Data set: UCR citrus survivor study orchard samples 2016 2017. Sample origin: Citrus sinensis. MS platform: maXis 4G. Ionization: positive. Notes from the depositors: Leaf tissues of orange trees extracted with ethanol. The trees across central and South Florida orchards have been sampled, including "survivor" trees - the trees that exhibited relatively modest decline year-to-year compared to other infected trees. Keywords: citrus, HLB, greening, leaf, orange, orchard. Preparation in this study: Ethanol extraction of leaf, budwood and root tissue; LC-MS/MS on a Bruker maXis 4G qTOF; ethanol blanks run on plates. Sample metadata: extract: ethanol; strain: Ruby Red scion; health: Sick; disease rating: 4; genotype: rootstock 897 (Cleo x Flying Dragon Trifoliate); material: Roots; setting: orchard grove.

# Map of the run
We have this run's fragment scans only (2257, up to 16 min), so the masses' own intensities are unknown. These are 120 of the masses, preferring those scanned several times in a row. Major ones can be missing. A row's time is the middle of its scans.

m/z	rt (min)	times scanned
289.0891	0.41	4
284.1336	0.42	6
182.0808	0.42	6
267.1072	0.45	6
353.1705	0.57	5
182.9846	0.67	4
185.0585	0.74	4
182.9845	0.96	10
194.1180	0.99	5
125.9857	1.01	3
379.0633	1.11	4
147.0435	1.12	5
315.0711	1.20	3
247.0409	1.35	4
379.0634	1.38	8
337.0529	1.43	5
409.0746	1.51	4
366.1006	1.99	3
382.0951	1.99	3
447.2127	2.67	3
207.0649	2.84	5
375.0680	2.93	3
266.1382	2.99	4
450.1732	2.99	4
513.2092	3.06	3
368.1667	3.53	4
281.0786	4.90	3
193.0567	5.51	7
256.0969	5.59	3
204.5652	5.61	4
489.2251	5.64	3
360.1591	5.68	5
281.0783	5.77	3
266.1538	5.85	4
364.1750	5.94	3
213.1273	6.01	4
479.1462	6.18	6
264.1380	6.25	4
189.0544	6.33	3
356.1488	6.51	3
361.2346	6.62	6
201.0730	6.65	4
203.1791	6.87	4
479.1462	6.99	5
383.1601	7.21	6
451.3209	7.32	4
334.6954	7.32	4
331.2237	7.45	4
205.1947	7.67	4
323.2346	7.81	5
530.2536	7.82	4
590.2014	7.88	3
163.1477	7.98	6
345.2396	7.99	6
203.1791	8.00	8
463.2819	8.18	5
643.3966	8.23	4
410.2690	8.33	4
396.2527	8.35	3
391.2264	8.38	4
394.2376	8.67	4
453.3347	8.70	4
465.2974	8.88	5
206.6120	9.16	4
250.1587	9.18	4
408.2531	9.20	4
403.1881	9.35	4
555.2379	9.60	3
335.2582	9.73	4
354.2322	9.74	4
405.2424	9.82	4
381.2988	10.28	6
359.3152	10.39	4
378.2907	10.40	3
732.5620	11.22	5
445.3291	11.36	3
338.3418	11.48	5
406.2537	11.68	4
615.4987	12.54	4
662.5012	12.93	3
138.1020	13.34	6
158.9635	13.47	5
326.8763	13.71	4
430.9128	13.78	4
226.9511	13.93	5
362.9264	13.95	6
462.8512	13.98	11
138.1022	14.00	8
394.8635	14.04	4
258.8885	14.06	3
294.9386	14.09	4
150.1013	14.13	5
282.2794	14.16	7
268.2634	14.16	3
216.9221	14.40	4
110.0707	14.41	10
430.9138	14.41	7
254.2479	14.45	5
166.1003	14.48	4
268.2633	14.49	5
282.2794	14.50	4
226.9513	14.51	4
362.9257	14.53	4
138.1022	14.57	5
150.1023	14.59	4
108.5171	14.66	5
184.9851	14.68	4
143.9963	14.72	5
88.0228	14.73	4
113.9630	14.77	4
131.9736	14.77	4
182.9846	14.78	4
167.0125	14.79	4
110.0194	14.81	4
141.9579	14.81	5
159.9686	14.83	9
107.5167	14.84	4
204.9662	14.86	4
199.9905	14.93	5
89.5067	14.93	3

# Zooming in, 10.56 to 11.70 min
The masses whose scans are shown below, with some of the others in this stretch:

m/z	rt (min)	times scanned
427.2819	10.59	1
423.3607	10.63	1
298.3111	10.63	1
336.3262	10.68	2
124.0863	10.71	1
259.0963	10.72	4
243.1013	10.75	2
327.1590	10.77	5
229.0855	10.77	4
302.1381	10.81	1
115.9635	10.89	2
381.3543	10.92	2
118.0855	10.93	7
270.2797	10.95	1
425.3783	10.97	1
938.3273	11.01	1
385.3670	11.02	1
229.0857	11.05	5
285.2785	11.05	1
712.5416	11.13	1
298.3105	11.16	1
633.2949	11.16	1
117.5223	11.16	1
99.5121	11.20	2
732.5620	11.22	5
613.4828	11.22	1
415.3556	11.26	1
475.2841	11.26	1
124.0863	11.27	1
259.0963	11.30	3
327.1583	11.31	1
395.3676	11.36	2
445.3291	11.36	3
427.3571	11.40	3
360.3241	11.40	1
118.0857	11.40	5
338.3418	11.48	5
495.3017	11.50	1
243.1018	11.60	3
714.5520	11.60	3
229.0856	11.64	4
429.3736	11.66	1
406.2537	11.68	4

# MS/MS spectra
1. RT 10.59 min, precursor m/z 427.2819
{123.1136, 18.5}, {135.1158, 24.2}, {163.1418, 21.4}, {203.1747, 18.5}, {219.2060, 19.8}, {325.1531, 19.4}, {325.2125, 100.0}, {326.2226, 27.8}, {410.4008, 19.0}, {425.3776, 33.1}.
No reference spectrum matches. Formula: undetermined.

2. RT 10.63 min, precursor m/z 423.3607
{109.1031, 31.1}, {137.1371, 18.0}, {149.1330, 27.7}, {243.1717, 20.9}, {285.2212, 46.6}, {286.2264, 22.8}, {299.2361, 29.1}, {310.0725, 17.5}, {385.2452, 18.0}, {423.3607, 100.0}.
Tentative composition C30H47O+.

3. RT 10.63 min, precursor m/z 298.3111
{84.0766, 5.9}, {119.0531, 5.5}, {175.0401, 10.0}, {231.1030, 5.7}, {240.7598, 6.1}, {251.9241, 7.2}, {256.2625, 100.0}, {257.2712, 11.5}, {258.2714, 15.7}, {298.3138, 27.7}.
C19H40NO+; most likely C19H39NO as [M+H]+. No structure assigned.
Fragment ions:
- m/z 256.2625 C16H34NO+ loss of C3H6

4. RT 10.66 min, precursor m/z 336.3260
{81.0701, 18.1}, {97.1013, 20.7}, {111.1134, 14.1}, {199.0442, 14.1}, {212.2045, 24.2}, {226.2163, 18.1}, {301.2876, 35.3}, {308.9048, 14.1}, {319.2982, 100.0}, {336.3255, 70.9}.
Tentative composition C22H42NO+.
Fragment ions:
- m/z 81.0701 C6H9+
- m/z 97.1013 C7H13+
- m/z 226.2163 C14H28NO+
- m/z 301.2876 C22H37+ loss of H2O + NH3
- m/z 319.2982 C22H39O+ loss of NH3
- m/z 336.3255 C22H42NO+ precursor

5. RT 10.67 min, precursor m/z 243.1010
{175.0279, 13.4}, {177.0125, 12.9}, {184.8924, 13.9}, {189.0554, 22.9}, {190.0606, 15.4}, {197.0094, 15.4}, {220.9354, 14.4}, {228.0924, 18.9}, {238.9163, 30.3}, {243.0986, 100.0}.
The ion is C15H15O3+. A better scan would help confirm this.

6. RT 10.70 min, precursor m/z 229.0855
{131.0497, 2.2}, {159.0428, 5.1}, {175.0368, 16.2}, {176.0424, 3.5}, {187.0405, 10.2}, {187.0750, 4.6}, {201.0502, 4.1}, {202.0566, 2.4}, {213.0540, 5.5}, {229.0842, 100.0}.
C14H13O3+; most likely C14H12O3 as [M+H]+. No structure assigned.
Fragment ions:
- m/z 131.0497 C9H7O+ loss of C5H6O2
- m/z 159.0428 C10H7O2+ loss of C4H6O
- m/z 175.0368 C10H7O3+ loss of C4H6
- m/z 187.0750 C12H11O2+ loss of C2H2O
- m/z 213.0540 C13H9O3+ loss of CH4
- m/z 229.0842 C14H13O3+ precursor
Ranked candidates for C14H12O3 [M+H]+:
- Seselin, CC1(C)C=Cc2c(ccc3ccc(=O)oc23)O1: 19%
- Xanthyletin, CC1(C)C=Cc2cc3ccc(=O)oc3cc2O1: 11%
- not listed: 70%

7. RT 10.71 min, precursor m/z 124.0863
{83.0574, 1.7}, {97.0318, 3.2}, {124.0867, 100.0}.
The ion is C6H10N3+. A better scan would help confirm this.

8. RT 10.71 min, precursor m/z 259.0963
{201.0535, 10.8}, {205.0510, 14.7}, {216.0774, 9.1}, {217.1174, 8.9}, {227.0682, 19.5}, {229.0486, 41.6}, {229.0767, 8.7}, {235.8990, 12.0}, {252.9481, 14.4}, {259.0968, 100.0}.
The ion is C15H15O4+.

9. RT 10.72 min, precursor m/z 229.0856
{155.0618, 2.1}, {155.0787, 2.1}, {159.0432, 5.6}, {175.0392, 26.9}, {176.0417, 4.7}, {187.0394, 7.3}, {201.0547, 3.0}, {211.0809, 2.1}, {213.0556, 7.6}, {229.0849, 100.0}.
C14H13O3+; most likely C14H12O3 as [M+H]+. No structure assigned.
Fragment ions:
- m/z 159.0432 C10H7O2+ loss of C4H6O
- m/z 175.0392 C10H7O3+ loss of C4H6
- m/z 187.0394 C11H7O3+ loss of C3H6
- m/z 201.0547 C12H9O3+ loss of C2H4
- m/z 213.0556 C13H9O3+ loss of CH4
- m/z 229.0849 C14H13O3+ precursor
Ranked candidates for C14H12O3 [M+H]+:
- Seselin, CC1(C)C=Cc2c(ccc3ccc(=O)oc23)O1: 18%
- Xanthyletin, CC1(C)C=Cc2cc3ccc(=O)oc3cc2O1: 11%
- not listed: 71%

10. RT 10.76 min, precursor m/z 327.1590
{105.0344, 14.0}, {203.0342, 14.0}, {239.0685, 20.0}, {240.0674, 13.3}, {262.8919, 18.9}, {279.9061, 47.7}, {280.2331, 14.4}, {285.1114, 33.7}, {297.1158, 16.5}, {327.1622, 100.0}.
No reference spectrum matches. Formula: undetermined. Neutral losses: C3H6 to 285.1114.

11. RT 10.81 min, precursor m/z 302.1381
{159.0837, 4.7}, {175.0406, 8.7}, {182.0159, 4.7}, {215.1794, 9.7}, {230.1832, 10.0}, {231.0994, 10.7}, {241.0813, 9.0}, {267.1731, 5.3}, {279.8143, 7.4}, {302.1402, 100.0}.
Tentative composition C17H20NO4+.

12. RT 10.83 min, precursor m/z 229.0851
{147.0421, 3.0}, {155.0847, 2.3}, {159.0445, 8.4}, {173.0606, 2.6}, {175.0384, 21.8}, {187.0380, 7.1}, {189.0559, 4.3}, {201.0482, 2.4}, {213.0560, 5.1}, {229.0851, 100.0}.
C14H13O3+; most likely C14H12O3 as [M+H]+. No structure assigned. Class: Coumarins and derivatives.
Fragment ions:
- m/z 147.0421 C9H7O2+ loss of C5H6O
- m/z 155.0847 C12H11+ loss of C2H2O3
- m/z 159.0445 C10H7O2+ loss of C4H6O
- m/z 173.0606 C11H9O2+ loss of C3H4O
- m/z 175.0384 C10H7O3+ loss of C4H6
- m/z 187.0380 C11H7O3+ loss of C3H6
- m/z 229.0851 C14H13O3+ precursor
Ranked candidates for C14H12O3 [M+H]+:
- Seselin, CC1(C)C=Cc2c(ccc3ccc(=O)oc23)O1: 9%
- angenomalin, C=C(C)C1Cc2c(ccc3ccc(=O)oc23)O1: 7%
- not listed: 84%

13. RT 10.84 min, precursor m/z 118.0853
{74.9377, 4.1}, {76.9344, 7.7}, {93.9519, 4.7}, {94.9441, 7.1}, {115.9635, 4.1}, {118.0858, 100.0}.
Tentative composition C5H12NO2+. A better scan would help confirm this.

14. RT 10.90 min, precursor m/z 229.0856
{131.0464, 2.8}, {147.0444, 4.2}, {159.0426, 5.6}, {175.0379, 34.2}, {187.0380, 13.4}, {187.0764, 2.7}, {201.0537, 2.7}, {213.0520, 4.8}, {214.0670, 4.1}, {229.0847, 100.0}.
C14H13O3+; most likely C14H12O3 as [M+H]+. No structure assigned.
Fragment ions:
- m/z 147.0444 C9H7O2+ loss of C5H6O
- m/z 159.0426 C10H7O2+ loss of C4H6O
- m/z 175.0379 C10H7O3+ loss of C4H6
- m/z 187.0380 C11H7O3+ loss of C3H6
- m/z 201.0537 C12H9O3+ loss of C2H4
- m/z 213.0520 C13H9O3+ loss of CH4
- m/z 229.0847 C14H13O3+ precursor
Ranked candidates for C14H12O3 [M+H]+:
- Seselin, CC1(C)C=Cc2c(ccc3ccc(=O)oc23)O1: 18%
- Xanthyletin, CC1(C)C=Cc2cc3ccc(=O)oc3cc2O1: 11%
- not listed: 71%

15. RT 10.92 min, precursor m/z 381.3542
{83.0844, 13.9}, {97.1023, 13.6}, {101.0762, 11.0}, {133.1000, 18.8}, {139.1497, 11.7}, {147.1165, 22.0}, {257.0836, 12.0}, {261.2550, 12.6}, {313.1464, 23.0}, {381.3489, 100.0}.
Tentative composition C28H45+. A better scan would help confirm this.

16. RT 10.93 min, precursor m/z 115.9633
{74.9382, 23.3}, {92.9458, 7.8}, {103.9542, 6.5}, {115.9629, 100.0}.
Reads as inorganic or metal-containing ion.

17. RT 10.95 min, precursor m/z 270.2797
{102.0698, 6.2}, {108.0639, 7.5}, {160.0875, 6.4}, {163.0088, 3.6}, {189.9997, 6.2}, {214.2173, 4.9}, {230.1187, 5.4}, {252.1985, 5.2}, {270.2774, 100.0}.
Tentative composition C17H36NO+. A better scan would help confirm this.

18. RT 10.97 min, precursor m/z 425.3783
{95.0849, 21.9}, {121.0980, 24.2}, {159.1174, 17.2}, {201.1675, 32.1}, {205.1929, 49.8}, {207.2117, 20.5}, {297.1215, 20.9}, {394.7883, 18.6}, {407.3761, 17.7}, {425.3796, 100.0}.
Tentative composition C30H49O+. Much of the strong signal is not assigned to this ion.

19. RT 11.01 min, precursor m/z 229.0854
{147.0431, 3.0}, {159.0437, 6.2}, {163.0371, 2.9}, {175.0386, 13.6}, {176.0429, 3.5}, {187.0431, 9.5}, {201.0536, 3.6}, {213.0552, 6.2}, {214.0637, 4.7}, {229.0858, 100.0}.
C14H13O3+; most likely C14H12O3 as [M+H]+. No structure assigned.
Fragment ions:
- m/z 147.0431 C9H7O2+ loss of C5H6O
- m/z 159.0437 C10H7O2+ loss of C4H6O
- m/z 163.0371 C9H7O3+ loss of C5H6
- m/z 175.0386 C10H7O3+ loss of C4H6
- m/z 201.0536 C12H9O3+ loss of C2H4
- m/z 213.0552 C13H9O3+ loss of CH4
- m/z 229.0858 C14H13O3+ precursor
Ranked candidates for C14H12O3 [M+H]+:
- Seselin, CC1(C)C=Cc2c(ccc3ccc(=O)oc23)O1: 19%
- Xanthyletin, CC1(C)C=Cc2cc3ccc(=O)oc3cc2O1: 11%
- not listed: 70%

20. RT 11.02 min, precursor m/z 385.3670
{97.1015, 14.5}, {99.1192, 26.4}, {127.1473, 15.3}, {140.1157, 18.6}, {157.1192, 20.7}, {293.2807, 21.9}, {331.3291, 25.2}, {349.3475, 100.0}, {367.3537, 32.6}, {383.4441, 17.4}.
Tentative composition C24H49O3+. Much of the strong signal is not assigned to this ion.

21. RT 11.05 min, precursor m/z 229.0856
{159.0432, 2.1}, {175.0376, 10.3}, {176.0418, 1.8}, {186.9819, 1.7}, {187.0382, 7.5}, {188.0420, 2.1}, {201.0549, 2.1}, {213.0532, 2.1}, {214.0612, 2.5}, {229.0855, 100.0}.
The ion is C14H13O3+.
Fragment ions:
- m/z 159.0432 C10H7O2+ loss of C4H6O
- m/z 175.0376 C10H7O3+ loss of C4H6
- m/z 187.0382 C11H7O3+ loss of C3H6
- m/z 201.0549 C12H9O3+ loss of C2H4
- m/z 213.0532 C13H9O3+ loss of CH4
- m/z 229.0855 C14H13O3+ precursor

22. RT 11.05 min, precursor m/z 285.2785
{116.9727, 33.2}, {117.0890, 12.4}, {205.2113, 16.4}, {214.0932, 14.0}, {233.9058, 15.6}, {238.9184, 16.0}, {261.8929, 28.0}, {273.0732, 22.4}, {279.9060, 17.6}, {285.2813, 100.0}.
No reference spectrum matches. Formula: undetermined.

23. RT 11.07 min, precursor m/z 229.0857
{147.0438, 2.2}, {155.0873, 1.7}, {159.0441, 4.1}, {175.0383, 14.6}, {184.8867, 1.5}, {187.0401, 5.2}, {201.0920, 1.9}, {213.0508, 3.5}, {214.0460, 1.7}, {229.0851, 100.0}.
The ion is C14H13O3+. Class: Coumarins and derivatives.
Fragment ions:
- m/z 147.0438 C9H7O2+ loss of C5H6O
- m/z 159.0441 C10H7O2+ loss of C4H6O
- m/z 175.0383 C10H7O3+ loss of C4H6
- m/z 201.0920 C13H13O2+ loss of CO
- m/z 229.0851 C14H13O3+ precursor
Ranked candidates:
- angenomalin, C=C(C)C1Cc2c(ccc3ccc(=O)oc23)O1 as [M+H]+: 14%
- 2-prop-1-en-2-yl-2,3-dihydrofuro[2,3-g]chromen-6-one, C=C(C)C1Cc2cc3oc(=O)ccc3cc2O1 as [M+H]+: 11%
- Marmesin, CC(C)(O)C1Cc2cc3ccc(=O)oc3cc2O1 as [M+H-H2O]+: 6%
- 2-prop-1-en-2-yl-2,3-dihydrofuro[3,2-c]chromen-4-one, C=C(C)C1Cc2c(c3ccccc3oc2=O)O1 as [M+H]+: 4%
- not listed: 65%

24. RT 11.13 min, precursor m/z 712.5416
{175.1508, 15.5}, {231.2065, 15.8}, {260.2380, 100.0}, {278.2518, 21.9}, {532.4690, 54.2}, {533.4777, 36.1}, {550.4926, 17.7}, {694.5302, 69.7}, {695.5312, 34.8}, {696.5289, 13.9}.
A weak lead: HexCer 34:3;O3, C40H73NO9, [M+H]+. A better scan would help confirm this.
Fragment ions:
- m/z 260.2380 C18H30N+
- m/z 532.4690 C34H62NO3+
- m/z 533.4777 C31H65O6+

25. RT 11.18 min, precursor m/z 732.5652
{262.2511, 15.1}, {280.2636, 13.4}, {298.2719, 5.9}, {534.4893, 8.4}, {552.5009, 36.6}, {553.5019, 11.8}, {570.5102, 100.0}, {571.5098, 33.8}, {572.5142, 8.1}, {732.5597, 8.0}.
C40H78NO10+; most likely C40H77NO10 as [M+H]+. No structure assigned. Class: Sphingolipids.
Fragment ions:
- m/z 262.2511 C18H32N+
- m/z 280.2636 C18H34NO+
- m/z 298.2719 C18H36NO2+
- m/z 534.4893 C34H64NO3+
- m/z 552.5009 C34H66NO4+
- m/z 570.5102 C34H68NO5+
- m/z 571.5098 C38H67O3+
- m/z 732.5597 C40H78NO10+ precursor

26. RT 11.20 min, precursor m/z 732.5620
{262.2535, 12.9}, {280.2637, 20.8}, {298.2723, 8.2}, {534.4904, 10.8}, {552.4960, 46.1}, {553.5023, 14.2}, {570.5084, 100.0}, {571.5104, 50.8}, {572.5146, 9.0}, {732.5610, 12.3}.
C40H78NO10+; most likely C40H77NO10 as [M+H]+. No structure assigned. Class: Sphingolipids.
Fragment ions:
- m/z 262.2535 C18H32N+
- m/z 280.2637 C18H34NO+
- m/z 298.2723 C18H36NO2+
- m/z 534.4904 C34H64NO3+
- m/z 552.4960 C34H66NO4+
- m/z 570.5084 C34H68NO5+
- m/z 571.5104 C38H67O3+
- m/z 732.5610 C40H78NO10+ precursor

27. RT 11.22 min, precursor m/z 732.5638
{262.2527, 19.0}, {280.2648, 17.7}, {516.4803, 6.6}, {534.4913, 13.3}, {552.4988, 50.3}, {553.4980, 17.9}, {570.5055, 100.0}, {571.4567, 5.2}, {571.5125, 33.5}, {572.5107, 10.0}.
C40H78NO10+; most likely C40H77NO10 as [M+H]+. No structure assigned.
Fragment ions:
- m/z 262.2527 C18H32N+
- m/z 280.2648 C18H34NO+
- m/z 552.4988 C34H66NO4+
- m/z 553.4980 C38H65O2+
- m/z 570.5055 C34H68NO5+
- m/z 571.4567 C33H63O7+

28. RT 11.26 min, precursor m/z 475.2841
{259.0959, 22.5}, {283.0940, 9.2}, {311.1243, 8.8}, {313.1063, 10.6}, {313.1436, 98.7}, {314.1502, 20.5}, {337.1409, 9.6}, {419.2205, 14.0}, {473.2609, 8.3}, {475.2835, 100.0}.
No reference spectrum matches. Formula: undetermined. Neutral losses: C4H8 to 419.2205.

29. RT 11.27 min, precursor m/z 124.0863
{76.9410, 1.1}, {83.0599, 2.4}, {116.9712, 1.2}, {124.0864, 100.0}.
The ion is C6H10N3+.
Fragment ions:
- m/z 83.0599 C4H7N2+ loss of C2H3N
- m/z 124.0864 C6H10N3+ precursor

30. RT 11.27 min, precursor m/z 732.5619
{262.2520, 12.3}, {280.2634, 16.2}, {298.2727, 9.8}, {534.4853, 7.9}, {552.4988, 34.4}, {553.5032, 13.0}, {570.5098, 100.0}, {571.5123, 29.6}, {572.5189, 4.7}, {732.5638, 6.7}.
C40H78NO10+; most likely C40H77NO10 as [M+H]+. No structure assigned. Class: Sphingolipids.
Fragment ions:
- m/z 262.2520 C18H32N+
- m/z 280.2634 C18H34NO+
- m/z 298.2727 C18H36NO2+
- m/z 534.4853 C34H64NO3+
- m/z 552.4988 C34H66NO4+
- m/z 570.5098 C34H68NO5+
- m/z 572.5189 C34H70NO5+
- m/z 732.5638 C40H78NO10+ precursor

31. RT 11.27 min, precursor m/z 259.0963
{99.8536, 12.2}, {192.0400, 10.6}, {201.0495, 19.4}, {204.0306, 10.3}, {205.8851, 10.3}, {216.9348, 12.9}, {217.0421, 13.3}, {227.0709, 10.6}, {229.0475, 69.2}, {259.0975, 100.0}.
Tentative composition C15H15O4+.

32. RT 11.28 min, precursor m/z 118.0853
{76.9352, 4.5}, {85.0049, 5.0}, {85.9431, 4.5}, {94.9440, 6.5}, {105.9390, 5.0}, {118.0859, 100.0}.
Tentative composition C5H12NO2+.

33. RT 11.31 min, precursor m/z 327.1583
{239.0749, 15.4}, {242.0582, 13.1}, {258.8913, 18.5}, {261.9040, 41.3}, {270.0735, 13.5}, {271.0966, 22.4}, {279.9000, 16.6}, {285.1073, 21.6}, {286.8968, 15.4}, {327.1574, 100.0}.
Tentative composition C20H23O4+. Much of the strong signal is not assigned to this ion.

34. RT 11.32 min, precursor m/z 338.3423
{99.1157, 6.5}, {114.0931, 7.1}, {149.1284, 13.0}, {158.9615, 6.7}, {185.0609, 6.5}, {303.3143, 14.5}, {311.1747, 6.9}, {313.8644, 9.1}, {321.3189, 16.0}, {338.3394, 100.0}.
Tentative composition C22H44NO+.

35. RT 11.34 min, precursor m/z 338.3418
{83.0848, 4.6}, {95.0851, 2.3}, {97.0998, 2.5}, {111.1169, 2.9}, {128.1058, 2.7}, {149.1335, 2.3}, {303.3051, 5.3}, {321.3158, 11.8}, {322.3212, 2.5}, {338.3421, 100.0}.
The ion is C22H44NO+.
Fragment ions:
- m/z 83.0848 C6H11+
- m/z 95.0851 C7H11+
- m/z 97.0998 C7H13+
- m/z 111.1169 C8H15+
- m/z 128.1058 C7H14NO+
- m/z 303.3051 C22H39+ loss of H2O + NH3
- m/z 321.3158 C22H41O+ loss of NH3
- m/z 338.3421 C22H44NO+ precursor

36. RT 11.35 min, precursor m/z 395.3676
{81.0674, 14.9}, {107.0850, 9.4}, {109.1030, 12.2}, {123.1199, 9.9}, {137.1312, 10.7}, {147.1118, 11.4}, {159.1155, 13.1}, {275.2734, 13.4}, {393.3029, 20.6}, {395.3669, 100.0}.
Tentative composition C29H47+. A better scan would help confirm this.

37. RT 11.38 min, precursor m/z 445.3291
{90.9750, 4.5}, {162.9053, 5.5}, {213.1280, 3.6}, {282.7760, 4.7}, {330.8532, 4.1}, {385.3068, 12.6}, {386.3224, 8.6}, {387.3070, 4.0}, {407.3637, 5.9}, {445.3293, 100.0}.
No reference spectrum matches. Formula: undetermined. Neutral losses: C2H4O2 to 385.3068.

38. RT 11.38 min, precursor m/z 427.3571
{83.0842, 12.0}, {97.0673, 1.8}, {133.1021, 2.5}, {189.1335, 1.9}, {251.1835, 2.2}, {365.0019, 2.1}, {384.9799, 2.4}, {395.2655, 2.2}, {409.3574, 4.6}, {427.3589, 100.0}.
Tentative composition C29H47O2+.

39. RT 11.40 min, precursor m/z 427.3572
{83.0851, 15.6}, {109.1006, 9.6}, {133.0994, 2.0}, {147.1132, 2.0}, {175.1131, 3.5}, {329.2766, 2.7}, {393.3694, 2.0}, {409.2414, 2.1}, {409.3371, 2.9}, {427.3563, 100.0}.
Tentative composition C29H47O2+.
Fragment ions:
- m/z 83.0851 C6H11+
- m/z 109.1006 C8H13+
- m/z 133.0994 C10H13+
- m/z 427.3563 C29H47O2+ precursor
Ranked candidates for C29H46O2 [M+H]+:
- CCC(C=CC(C)C1CCC2C3C=CC4(O)CC(=O)CCC4(C)C3CCC12C)C(C)C: 14%
- CCC(C)=C(C)CCC(C)C1CCC2C3C(=O)C=C4CC(O)CCC4(C)C3CCC12C: 10%
- 7-Oxostigmasterol, CCC(C=CC(C)C1CCC2C3C(=O)C=C4CC(O)CCC4(C)C3CCC12C)C(C)C: 10%
- C=C(C)C(CC)CCC(C)C1CCC2C3C(=O)C=C4CC(O)CCC4(C)C3CCC12C: 6%
- not listed: 60%

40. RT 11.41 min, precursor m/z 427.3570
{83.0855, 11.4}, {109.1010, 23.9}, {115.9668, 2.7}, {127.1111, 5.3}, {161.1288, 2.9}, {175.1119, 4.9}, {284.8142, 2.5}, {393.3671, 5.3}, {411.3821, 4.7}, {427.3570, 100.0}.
The ion is C29H47O2+.
Fragment ions:
- m/z 83.0855 C6H11+
- m/z 109.1010 C8H13+
- m/z 127.1111 C8H15O+
- m/z 175.1119 C12H15O+
- m/z 427.3570 C29H47O2+ precursor

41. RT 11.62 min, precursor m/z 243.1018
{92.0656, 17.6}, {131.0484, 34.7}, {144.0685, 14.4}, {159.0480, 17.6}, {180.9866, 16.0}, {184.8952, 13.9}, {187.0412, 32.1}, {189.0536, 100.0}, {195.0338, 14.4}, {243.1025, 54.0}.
C15H15O3+; most likely C15H14O3 as [M+H]+. No structure assigned.

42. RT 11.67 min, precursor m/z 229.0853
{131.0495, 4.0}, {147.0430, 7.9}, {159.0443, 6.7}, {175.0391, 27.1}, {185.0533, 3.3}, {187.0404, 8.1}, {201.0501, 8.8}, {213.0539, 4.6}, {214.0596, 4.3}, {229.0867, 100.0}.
The ion is C14H13O3+. Class: Coumarins and derivatives.
Fragment ions:
- m/z 131.0495 C9H7O+ loss of C5H6O2
- m/z 147.0430 C9H7O2+ loss of C5H6O
- m/z 159.0443 C10H7O2+ loss of C4H6O
- m/z 175.0391 C10H7O3+ loss of C4H6
- m/z 213.0539 C13H9O3+ loss of CH4
- m/z 229.0867 C14H13O3+ precursor
Ranked candidates:
- Marmesin, CC(C)(O)C1Cc2cc3ccc(=O)oc3cc2O1 as [M+H-H2O]+: 7%
- 2-prop-1-en-2-yl-2,3-dihydrofuro[2,3-g]chromen-6-one, C=C(C)C1Cc2cc3oc(=O)ccc3cc2O1 as [M+H]+: 6%
- not listed: 87%

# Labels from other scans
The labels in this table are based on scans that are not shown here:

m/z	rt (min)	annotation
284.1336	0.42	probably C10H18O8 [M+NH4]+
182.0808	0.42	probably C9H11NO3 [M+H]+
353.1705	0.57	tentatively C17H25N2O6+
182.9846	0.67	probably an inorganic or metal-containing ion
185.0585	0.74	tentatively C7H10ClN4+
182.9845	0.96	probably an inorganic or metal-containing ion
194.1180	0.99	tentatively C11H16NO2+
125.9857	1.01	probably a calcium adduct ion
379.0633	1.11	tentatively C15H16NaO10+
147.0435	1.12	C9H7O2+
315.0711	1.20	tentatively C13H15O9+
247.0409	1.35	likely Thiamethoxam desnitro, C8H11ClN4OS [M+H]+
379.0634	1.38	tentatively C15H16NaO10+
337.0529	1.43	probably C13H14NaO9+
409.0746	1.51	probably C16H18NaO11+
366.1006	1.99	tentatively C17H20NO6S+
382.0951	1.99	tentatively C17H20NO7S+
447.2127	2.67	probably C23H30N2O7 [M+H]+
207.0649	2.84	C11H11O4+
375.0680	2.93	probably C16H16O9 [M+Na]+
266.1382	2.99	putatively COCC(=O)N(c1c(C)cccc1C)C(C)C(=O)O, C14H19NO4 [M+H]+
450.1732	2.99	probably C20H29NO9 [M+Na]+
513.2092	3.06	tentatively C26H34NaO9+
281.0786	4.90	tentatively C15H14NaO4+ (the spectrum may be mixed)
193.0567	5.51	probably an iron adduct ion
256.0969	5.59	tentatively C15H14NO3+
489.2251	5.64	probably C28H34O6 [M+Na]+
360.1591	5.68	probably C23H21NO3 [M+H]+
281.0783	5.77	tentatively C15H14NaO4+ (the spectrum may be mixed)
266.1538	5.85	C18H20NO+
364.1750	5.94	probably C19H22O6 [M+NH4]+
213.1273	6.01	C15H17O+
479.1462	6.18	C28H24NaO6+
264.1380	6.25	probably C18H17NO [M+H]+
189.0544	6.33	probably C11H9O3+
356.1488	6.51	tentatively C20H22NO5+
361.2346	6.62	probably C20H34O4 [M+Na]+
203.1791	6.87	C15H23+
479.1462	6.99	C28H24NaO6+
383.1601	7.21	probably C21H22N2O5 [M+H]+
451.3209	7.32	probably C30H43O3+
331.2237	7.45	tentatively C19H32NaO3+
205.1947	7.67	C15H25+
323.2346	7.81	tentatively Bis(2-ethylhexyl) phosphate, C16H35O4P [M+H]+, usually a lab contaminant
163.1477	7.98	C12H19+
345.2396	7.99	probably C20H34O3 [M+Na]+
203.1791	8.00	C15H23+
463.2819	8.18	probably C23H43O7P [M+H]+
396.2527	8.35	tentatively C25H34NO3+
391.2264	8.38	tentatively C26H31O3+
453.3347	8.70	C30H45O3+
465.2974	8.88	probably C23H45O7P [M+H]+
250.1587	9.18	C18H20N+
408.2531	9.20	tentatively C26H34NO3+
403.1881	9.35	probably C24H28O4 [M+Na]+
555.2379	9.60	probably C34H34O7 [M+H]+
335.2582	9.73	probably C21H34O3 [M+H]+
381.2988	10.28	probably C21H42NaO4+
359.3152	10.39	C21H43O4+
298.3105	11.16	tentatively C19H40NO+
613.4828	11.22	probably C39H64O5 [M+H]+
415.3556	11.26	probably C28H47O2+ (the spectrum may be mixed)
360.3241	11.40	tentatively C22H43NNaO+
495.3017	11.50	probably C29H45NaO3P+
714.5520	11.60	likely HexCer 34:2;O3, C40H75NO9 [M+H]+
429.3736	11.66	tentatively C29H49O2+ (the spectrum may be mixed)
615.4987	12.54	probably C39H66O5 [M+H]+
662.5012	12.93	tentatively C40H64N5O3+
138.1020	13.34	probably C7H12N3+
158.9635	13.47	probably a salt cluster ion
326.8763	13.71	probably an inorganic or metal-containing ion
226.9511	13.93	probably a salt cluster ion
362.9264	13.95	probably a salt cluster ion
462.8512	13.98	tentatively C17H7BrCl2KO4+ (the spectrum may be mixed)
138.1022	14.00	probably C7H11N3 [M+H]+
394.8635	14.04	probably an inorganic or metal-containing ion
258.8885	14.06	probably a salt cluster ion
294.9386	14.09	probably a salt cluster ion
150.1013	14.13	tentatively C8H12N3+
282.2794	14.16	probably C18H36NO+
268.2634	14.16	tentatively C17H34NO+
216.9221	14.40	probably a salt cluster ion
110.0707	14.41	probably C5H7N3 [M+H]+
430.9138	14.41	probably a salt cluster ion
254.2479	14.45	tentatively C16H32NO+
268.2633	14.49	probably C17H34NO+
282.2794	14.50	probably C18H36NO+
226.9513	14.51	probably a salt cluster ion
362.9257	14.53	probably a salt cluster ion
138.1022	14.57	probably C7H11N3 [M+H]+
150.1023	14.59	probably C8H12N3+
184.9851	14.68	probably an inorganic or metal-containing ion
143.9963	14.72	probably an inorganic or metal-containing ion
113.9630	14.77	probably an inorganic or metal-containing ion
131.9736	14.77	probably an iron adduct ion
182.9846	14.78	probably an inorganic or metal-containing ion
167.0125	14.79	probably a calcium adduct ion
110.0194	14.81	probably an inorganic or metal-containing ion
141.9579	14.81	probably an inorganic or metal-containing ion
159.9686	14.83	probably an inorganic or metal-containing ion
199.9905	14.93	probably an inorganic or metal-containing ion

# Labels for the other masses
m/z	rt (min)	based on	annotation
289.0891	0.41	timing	probably [M+Na]+ of the molecule that gives 284.1336 (C10H18O8)
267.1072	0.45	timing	probably [M+H]+ of the molecule that gives 284.1336 (C10H18O8)
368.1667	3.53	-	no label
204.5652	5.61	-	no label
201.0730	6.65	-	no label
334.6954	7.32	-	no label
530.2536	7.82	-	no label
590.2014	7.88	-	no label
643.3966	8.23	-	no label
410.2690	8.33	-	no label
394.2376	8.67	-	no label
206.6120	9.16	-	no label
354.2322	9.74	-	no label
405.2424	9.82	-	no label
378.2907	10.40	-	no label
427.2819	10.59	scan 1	no label
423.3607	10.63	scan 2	tentatively C30H47O+
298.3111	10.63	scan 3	probably C19H39NO [M+H]+
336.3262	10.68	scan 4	tentatively C22H42NO+
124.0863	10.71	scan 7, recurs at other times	probably C6H10N3+ (perhaps background, or a peak's tail)
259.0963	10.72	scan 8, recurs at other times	probably C15H15O4+ (perhaps background, or a peak's tail)
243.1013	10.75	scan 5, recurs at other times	probably C15H15O3+ (perhaps background, or a peak's tail)
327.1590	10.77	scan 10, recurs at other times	no label (perhaps background, or a peak's tail)
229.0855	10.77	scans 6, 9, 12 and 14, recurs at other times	probably C14H12O3 [M+H]+ (perhaps background, or a peak's tail)
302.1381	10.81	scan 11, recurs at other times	tentatively C17H20NO4+ (perhaps background, or a peak's tail)
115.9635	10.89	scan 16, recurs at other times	probably an inorganic or metal-containing ion (perhaps background, or a peak's tail)
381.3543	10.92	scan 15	tentatively C28H45+
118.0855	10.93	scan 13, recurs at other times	tentatively C5H12NO2+ (perhaps background, or a peak's tail)
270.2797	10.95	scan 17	tentatively C17H36NO+
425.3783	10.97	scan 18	tentatively C30H49O+ (the spectrum may be mixed)
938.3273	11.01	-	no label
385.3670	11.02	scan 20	tentatively C24H49O3+ (the spectrum may be mixed)
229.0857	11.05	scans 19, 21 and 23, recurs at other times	probably C14H12O3 [M+H]+ (perhaps background, or a peak's tail)
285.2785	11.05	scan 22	no label
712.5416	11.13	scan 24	tentatively HexCer 34:3;O3, C40H73NO9 [M+H]+
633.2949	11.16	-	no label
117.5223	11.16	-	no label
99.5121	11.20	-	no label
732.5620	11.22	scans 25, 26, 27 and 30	probably C40H77NO10 [M+H]+
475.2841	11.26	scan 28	no label
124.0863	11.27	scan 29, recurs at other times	C6H10N3+ (perhaps background, or a peak's tail)
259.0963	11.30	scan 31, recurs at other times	tentatively C15H15O4+ (perhaps background, or a peak's tail)
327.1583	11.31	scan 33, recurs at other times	tentatively C20H23O4+ (the spectrum may be mixed) (perhaps background, or a peak's tail)
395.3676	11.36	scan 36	tentatively C29H47+
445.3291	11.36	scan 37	no label
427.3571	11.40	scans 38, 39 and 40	tentatively C29H47O2+
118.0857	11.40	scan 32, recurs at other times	tentatively C5H12NO2+ (perhaps background, or a peak's tail)
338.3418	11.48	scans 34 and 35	tentatively C22H44NO+
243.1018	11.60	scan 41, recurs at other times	probably C15H14O3 [M+H]+ (perhaps background, or a peak's tail)
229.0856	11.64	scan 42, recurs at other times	C14H13O3+ (perhaps background, or a peak's tail)
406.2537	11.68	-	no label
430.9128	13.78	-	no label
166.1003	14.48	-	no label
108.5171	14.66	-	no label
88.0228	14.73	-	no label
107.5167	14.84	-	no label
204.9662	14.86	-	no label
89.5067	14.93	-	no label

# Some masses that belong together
- At 0.42 min, 3 masses probably come from one molecule, C10H18O8: 284.1336 [M+NH4]+, 267.1072 [M+H]+ and 289.0891 [M+Na]+.